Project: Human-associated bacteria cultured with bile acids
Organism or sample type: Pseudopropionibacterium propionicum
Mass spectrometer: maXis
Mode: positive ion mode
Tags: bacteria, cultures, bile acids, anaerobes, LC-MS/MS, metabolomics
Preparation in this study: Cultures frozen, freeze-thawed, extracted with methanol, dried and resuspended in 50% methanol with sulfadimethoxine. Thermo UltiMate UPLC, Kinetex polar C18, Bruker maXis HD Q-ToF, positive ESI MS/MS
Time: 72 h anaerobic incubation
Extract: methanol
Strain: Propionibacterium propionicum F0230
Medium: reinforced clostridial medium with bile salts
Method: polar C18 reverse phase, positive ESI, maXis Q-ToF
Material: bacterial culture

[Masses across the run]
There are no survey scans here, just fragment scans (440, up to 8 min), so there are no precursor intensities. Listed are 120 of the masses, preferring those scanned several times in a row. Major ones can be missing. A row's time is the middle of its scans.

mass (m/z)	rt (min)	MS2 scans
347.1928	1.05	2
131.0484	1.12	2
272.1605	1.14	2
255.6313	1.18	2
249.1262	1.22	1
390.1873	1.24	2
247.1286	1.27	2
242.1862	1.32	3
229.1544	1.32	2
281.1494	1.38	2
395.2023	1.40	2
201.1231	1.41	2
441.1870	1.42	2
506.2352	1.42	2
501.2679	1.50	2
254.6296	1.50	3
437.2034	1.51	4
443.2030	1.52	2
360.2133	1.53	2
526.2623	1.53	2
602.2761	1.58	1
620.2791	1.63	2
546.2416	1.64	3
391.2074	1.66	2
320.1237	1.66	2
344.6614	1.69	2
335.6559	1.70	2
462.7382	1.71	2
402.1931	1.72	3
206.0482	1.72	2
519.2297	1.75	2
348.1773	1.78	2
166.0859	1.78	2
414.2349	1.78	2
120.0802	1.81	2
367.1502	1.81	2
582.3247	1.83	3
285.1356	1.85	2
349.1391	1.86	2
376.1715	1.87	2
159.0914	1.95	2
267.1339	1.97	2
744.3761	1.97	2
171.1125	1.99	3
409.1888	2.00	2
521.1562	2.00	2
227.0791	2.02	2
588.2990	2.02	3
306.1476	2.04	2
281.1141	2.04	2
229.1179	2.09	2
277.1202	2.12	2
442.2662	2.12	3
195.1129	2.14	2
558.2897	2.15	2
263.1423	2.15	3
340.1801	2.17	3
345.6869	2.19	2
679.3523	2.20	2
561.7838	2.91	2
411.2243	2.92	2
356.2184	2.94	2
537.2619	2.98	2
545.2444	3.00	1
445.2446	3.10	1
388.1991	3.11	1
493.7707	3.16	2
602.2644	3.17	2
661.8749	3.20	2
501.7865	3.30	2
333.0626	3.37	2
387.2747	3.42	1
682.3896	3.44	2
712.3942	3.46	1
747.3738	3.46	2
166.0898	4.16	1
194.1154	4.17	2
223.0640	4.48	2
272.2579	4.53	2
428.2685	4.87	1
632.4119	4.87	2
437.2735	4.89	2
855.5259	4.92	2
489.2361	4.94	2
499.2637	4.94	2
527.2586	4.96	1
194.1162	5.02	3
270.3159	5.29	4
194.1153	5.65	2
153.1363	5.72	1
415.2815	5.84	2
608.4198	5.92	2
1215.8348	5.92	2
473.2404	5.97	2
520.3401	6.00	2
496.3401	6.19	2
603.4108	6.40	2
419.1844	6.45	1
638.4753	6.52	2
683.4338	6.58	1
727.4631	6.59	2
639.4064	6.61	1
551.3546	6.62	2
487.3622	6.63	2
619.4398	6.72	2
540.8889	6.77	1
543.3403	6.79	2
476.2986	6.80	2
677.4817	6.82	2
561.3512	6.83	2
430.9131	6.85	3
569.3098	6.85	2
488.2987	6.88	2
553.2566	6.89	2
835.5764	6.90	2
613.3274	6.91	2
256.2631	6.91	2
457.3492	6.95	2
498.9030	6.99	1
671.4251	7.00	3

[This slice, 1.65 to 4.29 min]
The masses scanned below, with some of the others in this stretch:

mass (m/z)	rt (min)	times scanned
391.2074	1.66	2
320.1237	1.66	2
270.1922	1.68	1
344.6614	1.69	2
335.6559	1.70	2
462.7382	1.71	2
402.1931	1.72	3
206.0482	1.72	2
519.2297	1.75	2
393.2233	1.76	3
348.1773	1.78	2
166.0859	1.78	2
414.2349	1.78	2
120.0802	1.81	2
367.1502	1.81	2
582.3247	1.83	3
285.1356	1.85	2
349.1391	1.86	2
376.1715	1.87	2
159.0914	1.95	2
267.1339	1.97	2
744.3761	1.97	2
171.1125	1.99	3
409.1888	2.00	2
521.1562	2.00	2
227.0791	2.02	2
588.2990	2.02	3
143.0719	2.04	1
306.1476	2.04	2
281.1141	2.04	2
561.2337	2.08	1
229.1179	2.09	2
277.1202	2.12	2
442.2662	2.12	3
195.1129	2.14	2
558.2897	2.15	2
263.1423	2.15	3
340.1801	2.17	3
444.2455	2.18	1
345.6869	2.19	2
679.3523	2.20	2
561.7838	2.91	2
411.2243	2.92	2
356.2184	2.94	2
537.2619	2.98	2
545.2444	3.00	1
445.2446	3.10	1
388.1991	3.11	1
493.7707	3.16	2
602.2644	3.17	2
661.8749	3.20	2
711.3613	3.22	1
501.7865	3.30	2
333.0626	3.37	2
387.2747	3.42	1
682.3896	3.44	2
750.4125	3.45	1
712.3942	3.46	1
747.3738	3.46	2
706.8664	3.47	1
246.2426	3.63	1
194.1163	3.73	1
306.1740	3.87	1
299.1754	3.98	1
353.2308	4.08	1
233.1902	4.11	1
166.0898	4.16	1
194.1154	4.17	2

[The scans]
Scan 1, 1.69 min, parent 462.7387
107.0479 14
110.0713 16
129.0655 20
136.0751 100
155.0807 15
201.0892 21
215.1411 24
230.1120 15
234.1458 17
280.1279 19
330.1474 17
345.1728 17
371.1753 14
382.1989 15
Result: Small ions: 129.0655 C5H9N2O2+. Formula: undetermined. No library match.

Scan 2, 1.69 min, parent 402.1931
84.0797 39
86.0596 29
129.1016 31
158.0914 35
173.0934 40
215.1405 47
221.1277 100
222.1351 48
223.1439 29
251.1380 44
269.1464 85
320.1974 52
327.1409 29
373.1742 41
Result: Small ions: 158.0914 C6H12N3O2+, 86.0596 C4H8NO+. Formula: undetermined. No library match.

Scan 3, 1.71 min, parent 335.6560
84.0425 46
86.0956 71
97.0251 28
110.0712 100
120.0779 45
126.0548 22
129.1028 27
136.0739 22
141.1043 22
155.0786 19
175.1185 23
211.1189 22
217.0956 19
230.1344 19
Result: Small ions: 129.1028 C6H13N2O+, 86.0956 C5H12N+. Possible markers: 86.0956 (leucine or isoleucine immonium). Formula: undetermined. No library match.

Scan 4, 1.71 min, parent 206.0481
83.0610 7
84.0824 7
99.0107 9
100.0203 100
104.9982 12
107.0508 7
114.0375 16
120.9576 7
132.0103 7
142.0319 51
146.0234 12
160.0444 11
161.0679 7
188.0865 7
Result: Likely formula C7H11NO4S ([M+H]+, ion C7H12NO4S+).

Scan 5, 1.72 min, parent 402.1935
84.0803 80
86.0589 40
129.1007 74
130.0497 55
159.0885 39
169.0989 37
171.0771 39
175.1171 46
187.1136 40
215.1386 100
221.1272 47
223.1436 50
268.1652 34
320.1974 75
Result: Small ions: 130.0497 C5H8NO3+, 84.0803 C5H10N+. Possible markers: 84.0803 (lysine or pipecolate immonium). Formula: undetermined. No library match.

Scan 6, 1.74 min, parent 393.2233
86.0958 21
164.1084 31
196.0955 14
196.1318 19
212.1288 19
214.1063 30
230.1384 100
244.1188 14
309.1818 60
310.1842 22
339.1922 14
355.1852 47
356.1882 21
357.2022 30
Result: Best ion formula, uncertain: C17H33N2O8+.
Peak assignments: 357.2022 C17H29N2O6+ (2 H2O lost) | 339.1922 C17H27N2O5+ (3 H2O lost) | 309.1818 C16H25N2O4+ | 244.1188 C11H18NO5+ | 230.1384 C11H20NO4+ | 214.1063 C10H16NO4+ | 212.1288 C11H18NO3+ | 86.0958 C5H12N+

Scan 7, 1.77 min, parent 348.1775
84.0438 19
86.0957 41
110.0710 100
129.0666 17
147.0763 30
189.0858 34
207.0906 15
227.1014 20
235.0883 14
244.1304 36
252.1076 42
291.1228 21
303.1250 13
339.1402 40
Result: Best ion formula, uncertain: C14H26N3O7+. A better scan would help confirm this.
Peak assignments: 252.1076 C9H18NO7+ (C5H8N2 lost) | 227.1014 C10H15N2O4+ | 147.0763 C5H11N2O3+ | 129.0666 C5H9N2O2+ | 110.0710 C5H8N3+ | 86.0957 C5H12N+ | 84.0438 C4H6NO+

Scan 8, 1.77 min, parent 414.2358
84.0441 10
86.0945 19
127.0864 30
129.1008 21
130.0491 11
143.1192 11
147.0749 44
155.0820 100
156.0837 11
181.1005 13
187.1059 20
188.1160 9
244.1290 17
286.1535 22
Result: Best ion formula, uncertain: C18H32N5O6+. A better scan would help confirm this.
Ranked candidates for C18H31N5O6 [M+H]+: CC(C)CC(NC(=O)CNC(=O)C1CCCN1)C(=O)NC(CCC(N)=O)C(=O)O, p=23% | something else, p=77%
Peak assignments: 286.1535 C16H20N3O2+ | 244.1290 C10H18N3O4+ | 181.1005 C14H13+ | 155.0820 C7H11N2O2+ | 130.0491 C5H8NO3+ | 127.0864 C6H11N2O+ | 84.0441 C4H6NO+

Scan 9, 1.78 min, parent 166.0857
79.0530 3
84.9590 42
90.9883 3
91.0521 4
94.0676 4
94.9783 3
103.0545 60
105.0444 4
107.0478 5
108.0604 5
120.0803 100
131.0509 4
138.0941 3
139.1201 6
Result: Likely Phenylalanine, NC(Cc1ccccc1)C(=O)O (C9H11NO2, [M+H]+). Class: Carboxylic acids and derivatives. A better scan would help confirm this.
Ranked candidates for C9H11NO2 [M+H]+: Phenylalanine, NC(Cc1ccccc1)C(=O)O, p=85% | something else, p=15%
Peak assignments: 120.0803 C8H10N+ phenylalanine immonium | 103.0545 C8H7+ (CH5NO2 lost)

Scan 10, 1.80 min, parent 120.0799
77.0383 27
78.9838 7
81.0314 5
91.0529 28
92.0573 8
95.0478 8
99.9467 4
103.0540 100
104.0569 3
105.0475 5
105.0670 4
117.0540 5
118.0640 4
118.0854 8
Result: Losses from the precursor: NH3 to 103.0540. Small ions: 103.0540 C8H7+, 77.0383 C6H5+. Formula: undetermined. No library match.

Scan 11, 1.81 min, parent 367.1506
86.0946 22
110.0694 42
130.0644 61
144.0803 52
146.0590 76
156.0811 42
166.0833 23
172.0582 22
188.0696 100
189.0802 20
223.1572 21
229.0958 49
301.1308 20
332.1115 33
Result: Likely formula C17H22N2O7 ([M+H]+, ion C17H23N2O7+).
Ranked candidates for C17H22N2O7 [M+H]+: 1-beta-D-Glucopyranosyl-L-tryptophan, NC(Cc1cn(C2OC(CO)C(O)C(O)C2O)c2ccccc12)C(=O)O, p=7% | N-(1-Deoxy-1-fructosyl)tryptophan, O=C(O)C(Cc1c[nH]c2ccccc12)NCC1(O)OC(CO)C(O)C1O, p=3% | something else, p=90%
Peak assignments: 332.1115 C17H18NO6+ (H2O + NH3 lost) | 229.0958 C13H13N2O2+ | 223.1572 C13H21NO2+• | 188.0696 C11H10NO2+ | 156.0811 C11H10N+ | 146.0590 C9H8NO+ | 144.0803 C10H10N+ | 130.0644 C9H8N+

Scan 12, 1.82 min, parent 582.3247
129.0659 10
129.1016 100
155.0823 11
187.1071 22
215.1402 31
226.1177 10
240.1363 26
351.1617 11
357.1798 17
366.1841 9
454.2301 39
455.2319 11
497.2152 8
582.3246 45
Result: Likely formula C26H43N7O8 ([M+H]+, ion C26H44N7O8+).
Ranked candidates for C26H43N7O8 [M+H]+: CC(C)C(NC(=O)C1CCCN1C(=O)C(CCCCN)NC(=O)C(CCC(N)=O)NC(=O)C1CCC(=O)N1)C(=O)O (in silico), p=14% | something else, p=86%
Peak assignments: 582.3246 C26H44N7O8+ (precursor) | 454.2301 C20H32N5O7+ | 357.1798 C20H25N2O4+ | 351.1617 C11H23N6O7+ | 226.1177 C10H16N3O3+ | 215.1402 C10H19N2O3+ | 187.1071 C8H15N2O3+ | 155.0823 C7H11N2O2+ | 129.1016 C6H13N2O+ | 129.0659 C5H9N2O2+

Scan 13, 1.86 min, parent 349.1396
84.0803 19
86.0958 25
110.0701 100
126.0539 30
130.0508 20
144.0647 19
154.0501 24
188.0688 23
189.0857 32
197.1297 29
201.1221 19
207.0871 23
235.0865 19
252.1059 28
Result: Ion formula C17H21N2O6+; adduct and structure open. A better scan would help confirm this.

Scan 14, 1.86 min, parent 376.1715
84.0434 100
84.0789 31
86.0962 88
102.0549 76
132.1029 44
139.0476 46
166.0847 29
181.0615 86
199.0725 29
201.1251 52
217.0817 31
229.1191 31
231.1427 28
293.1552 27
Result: Best ion formula, uncertain: C15H26N3O8+.
Ranked candidates for C15H25N3O8 [M+H]+: Glu-Asp-Ile, CCC(C)C(NC(=O)C(CC(=O)O)NC(=O)C(N)CCC(=O)O)C(=O)O, p=15% | Glu-Asp-Leu, CC(C)CC(NC(=O)C(CC(=O)O)NC(=O)C(N)CCC(=O)O)C(=O)O, p=12% | Asp-Glu-Leu, CC(C)CC(NC(=O)C(CCC(=O)O)NC(=O)C(N)CC(=O)O)C(=O)O, p=8% | Asp-Glu-Ile, CCC(C)C(NC(=O)C(CCC(=O)O)NC(=O)C(N)CC(=O)O)C(=O)O, p=5% | something else, p=60%
Peak assignments: 229.1191 C10H17N2O4+ | 217.0817 C8H13N2O5+ | 201.1251 C12H15N3+• | 199.0725 C8H11N2O4+ | 181.0615 C8H9N2O3+ | 102.0549 C4H8NO2+ | 86.0962 C5H12N+

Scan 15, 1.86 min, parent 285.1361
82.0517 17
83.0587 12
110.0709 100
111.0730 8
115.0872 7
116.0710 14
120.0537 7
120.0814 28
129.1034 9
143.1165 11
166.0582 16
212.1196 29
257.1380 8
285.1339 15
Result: [M+H]+ of C15H16N4O2; a weak lead is CYCLO(-HIS-PHE), O=C1NC(Cc2cnc[nH]2)C(=O)NC1Cc1ccccc1 or something close to it. Class: Carboxylic acids and derivatives.
Peak assignments: 285.1339 C15H17N4O2+ (precursor) | 120.0814 C8H10N+ | 116.0710 C5H10NO2+ | 115.0872 C5H11N2O+ | 110.0709 C5H8N3+

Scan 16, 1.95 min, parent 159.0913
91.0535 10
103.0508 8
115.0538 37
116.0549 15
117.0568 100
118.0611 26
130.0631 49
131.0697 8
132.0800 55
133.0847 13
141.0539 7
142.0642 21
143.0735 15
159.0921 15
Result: Likely formula C10H10N2 ([M+H]+, ion C10H11N2+). A better scan would help confirm this.
Ranked candidates for C10H10N2 [M+H]+: 1,2,3,4-tetrahydropyrrolo[2,3-b]indole, c1ccc2c3c([nH]c2c1)NCC3, p=35% | 3-(aziridin-2-yl)-1H-indole, c1ccc2c(C3CN3)c[nH]c2c1, p=13% | 2-(1H-indol-3-yl)ethanimine, N=CCc1c[nH]c2ccccc12, p=7% | something else, p=45%
Peak assignments: 159.0921 C10H11N2+ (precursor) | 143.0735 C10H9N+• | 142.0642 C10H8N+ (NH3 lost) | 132.0800 C9H10N+ (HCN lost) | 117.0568 C8H7N+• | 115.0538 C9H7+ (CH4N2 lost) | 91.0535 C7H7+ (C3H4N2 lost)

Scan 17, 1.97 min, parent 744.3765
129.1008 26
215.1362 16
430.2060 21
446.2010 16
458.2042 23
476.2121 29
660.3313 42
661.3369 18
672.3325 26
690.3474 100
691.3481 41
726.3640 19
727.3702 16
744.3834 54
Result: Losses from the precursor: H2O to 726.3640, 3 H2O to 690.3474. Formula: undetermined. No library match.

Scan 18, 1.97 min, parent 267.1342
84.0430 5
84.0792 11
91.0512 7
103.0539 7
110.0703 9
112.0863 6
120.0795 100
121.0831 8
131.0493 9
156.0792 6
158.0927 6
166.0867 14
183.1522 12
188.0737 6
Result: Likely formula C13H18N2O4 ([M+H]+, ion C13H19N2O4+).

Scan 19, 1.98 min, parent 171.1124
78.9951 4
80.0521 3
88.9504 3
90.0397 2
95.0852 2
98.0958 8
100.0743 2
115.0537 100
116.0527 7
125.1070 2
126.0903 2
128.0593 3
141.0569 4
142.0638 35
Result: Best ion formula, uncertain: C8H15N2O2+. Much of the strong signal is not assigned to this ion.

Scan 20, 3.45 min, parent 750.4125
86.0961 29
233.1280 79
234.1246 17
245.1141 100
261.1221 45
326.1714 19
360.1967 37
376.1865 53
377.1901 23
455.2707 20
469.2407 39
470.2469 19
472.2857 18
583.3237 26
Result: Small ions: 86.0961 C5H12N+. Possible markers: 86.0961 (leucine or isoleucine immonium). Formula: undetermined. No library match.

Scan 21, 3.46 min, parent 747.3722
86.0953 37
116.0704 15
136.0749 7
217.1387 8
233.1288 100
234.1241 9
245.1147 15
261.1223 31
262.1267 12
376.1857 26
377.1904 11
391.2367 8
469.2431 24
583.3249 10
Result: Likely formula C39H50N6O9 ([M+H]+, ion C39H51N6O9+). A better scan would help confirm this.
Peak assignments: 391.2367 C25H31N2O2+ | 376.1857 C19H26N3O5+ | 261.1223 C14H17N2O3+ | 245.1147 C11H13N6O+ | 234.1241 C12H16N3O2+ | 233.1288 C13H17N2O2+ | 136.0749 C8H10NO+ | 116.0704 C5H10NO2+

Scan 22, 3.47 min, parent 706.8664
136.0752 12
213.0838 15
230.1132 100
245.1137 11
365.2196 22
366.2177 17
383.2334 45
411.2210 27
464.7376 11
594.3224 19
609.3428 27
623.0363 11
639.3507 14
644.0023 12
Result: Formula: undetermined. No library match.

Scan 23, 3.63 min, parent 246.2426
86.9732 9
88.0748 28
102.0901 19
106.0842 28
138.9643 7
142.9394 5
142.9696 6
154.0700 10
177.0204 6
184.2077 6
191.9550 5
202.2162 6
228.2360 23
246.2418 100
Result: Likely formula C14H31NO2 ([M+H]+, ion C14H32NO2+).

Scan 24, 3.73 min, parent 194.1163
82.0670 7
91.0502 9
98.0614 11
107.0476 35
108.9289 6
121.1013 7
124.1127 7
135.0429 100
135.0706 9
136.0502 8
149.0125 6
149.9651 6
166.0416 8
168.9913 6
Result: Ion formula C11H16NO2+; adduct and structure open. A better scan would help confirm this.

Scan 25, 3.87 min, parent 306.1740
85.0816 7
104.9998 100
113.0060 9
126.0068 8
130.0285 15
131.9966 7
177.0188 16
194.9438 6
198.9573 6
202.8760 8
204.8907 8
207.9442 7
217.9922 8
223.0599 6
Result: Best ion formula, uncertain: C14H28NO4S+. A better scan would help confirm this.
Peak assignments: 113.0060 C5H5OS+ | 104.9998 C3H5O2S+

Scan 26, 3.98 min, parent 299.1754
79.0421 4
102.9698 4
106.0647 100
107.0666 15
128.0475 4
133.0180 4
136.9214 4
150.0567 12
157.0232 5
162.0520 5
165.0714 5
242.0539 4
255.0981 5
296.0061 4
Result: Best ion formula, uncertain: C18H23N2O2+.
Peak assignments: 106.0647 C7H8N+

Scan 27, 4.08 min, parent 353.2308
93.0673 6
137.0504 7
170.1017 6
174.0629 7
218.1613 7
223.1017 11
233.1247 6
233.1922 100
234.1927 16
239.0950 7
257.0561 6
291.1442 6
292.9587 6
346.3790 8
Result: Best ion formula, uncertain: C20H33O5+. A better scan would help confirm this.

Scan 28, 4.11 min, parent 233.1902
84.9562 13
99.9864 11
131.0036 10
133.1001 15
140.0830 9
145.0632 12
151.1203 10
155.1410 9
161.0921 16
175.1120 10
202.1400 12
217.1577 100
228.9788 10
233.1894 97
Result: Best ion formula, uncertain: C16H25O+.
Peak assignments: 233.1894 C16H25O+ (precursor) | 217.1577 C15H21O+ (CH4 lost) | 175.1120 C12H15O+ (C4H10 lost)

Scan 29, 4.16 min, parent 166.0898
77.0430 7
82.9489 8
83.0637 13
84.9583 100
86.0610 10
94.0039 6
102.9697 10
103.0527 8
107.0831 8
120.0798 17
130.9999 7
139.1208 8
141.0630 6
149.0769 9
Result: Formula: undetermined. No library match.

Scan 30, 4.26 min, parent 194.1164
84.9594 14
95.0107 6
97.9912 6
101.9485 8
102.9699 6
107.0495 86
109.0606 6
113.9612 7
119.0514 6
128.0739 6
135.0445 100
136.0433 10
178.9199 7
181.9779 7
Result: Ion formula C11H16NO2+; adduct and structure open. A better scan would help confirm this.
Peak assignments: 135.0445 C8H7O2+ (C3H9N lost) | 107.0495 C7H7O+ (C4H9NO lost)

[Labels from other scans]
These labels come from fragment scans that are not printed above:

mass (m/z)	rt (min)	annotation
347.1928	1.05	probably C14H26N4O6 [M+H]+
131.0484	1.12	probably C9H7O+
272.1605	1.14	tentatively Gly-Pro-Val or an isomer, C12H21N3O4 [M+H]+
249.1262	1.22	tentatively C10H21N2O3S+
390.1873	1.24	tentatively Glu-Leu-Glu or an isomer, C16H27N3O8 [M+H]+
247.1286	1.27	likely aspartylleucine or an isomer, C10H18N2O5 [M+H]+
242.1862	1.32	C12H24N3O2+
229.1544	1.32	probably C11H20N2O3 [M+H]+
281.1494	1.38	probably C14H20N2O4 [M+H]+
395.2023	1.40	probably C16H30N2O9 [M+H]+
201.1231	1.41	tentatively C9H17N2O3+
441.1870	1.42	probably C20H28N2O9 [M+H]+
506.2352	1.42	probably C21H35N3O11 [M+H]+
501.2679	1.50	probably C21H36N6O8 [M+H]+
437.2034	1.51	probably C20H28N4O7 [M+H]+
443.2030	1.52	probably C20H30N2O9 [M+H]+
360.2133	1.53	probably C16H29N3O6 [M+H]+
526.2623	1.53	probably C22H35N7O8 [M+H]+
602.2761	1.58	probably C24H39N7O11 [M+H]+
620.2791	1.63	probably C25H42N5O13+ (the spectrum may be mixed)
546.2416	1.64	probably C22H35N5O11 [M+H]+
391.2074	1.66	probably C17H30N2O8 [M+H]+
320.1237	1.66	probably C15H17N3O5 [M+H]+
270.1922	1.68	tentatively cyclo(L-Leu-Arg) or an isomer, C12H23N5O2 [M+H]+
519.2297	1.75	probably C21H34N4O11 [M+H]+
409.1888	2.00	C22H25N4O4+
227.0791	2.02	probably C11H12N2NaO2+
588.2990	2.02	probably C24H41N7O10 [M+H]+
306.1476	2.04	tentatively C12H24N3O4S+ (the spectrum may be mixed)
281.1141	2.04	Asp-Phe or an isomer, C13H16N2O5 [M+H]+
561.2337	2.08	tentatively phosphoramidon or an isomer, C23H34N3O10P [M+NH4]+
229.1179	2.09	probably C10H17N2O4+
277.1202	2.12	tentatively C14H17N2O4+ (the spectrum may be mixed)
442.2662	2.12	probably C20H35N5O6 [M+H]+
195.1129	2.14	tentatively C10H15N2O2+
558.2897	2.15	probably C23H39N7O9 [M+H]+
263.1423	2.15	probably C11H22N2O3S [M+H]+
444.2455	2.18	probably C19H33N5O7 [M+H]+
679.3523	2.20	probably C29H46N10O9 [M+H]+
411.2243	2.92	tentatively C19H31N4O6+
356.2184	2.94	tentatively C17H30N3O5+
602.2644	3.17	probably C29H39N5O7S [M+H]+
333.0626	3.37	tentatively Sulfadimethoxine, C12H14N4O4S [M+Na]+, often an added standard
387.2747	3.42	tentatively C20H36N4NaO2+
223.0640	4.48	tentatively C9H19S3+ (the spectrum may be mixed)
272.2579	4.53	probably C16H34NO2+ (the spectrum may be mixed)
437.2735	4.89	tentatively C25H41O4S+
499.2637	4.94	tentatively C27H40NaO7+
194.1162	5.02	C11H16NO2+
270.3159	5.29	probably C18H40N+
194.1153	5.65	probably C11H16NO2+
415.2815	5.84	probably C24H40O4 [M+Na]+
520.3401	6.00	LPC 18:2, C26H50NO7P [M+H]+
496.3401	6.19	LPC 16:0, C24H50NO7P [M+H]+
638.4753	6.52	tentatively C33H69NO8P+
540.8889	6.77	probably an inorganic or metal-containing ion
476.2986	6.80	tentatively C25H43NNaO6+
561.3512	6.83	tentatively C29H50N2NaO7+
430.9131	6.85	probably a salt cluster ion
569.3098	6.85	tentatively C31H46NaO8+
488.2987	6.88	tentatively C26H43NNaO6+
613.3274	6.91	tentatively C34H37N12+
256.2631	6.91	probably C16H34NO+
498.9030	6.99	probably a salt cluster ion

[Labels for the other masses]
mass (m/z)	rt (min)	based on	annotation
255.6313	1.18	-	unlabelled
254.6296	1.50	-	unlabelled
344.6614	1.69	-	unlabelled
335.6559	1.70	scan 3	unlabelled
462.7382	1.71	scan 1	unlabelled
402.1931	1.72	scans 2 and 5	unlabelled
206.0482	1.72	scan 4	probably C7H11NO4S [M+H]+
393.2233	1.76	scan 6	tentatively C17H33N2O8+
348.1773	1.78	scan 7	tentatively C14H26N3O7+
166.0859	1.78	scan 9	likely Phenylalanine, C9H11NO2 [M+H]+
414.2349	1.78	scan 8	tentatively C18H32N5O6+
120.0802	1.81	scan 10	unlabelled
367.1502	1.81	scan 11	probably C17H22N2O7 [M+H]+
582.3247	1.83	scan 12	probably C26H43N7O8 [M+H]+
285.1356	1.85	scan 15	tentatively CYCLO(-HIS-PHE) or an isomer, C15H16N4O2 [M+H]+
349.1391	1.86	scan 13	probably C17H21N2O6+
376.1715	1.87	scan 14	tentatively C15H26N3O8+
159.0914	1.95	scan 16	probably C10H10N2 [M+H]+
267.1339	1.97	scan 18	probably C13H18N2O4 [M+H]+
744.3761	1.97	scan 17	unlabelled
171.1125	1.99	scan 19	tentatively C8H15N2O2+ (the spectrum may be mixed)
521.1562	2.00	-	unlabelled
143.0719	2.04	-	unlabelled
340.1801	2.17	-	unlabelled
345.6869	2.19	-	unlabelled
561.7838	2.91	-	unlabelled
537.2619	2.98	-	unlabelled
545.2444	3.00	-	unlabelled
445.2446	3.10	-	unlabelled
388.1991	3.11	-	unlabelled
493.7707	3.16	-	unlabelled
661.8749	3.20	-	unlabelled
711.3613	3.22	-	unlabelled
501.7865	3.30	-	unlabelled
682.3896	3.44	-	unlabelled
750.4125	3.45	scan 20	unlabelled
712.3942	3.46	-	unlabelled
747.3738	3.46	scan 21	probably C39H50N6O9 [M+H]+
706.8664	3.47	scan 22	unlabelled
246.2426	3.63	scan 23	probably C14H31NO2 [M+H]+
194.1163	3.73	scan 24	probably C11H16NO2+
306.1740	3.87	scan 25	tentatively C14H28NO4S+
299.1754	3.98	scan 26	tentatively C18H23N2O2+
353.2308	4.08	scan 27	tentatively C20H33O5+
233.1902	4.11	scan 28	tentatively C16H25O+
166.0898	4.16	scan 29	unlabelled
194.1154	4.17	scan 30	probably C11H16NO2+
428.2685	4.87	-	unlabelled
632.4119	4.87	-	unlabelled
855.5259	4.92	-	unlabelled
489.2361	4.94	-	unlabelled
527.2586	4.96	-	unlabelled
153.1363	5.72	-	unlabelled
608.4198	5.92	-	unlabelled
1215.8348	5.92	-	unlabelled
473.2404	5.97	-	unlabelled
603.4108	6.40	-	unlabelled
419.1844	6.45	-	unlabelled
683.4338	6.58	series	probably an ethoxylated polymer, one of a series with steps of C2H4O
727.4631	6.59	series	probably an ethoxylated polymer, one of a series with steps of C2H4O
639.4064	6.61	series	probably an ethoxylated polymer, one of a series with steps of C2H4O
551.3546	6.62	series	probably an ethoxylated polymer, one of a series with steps of C2H4O
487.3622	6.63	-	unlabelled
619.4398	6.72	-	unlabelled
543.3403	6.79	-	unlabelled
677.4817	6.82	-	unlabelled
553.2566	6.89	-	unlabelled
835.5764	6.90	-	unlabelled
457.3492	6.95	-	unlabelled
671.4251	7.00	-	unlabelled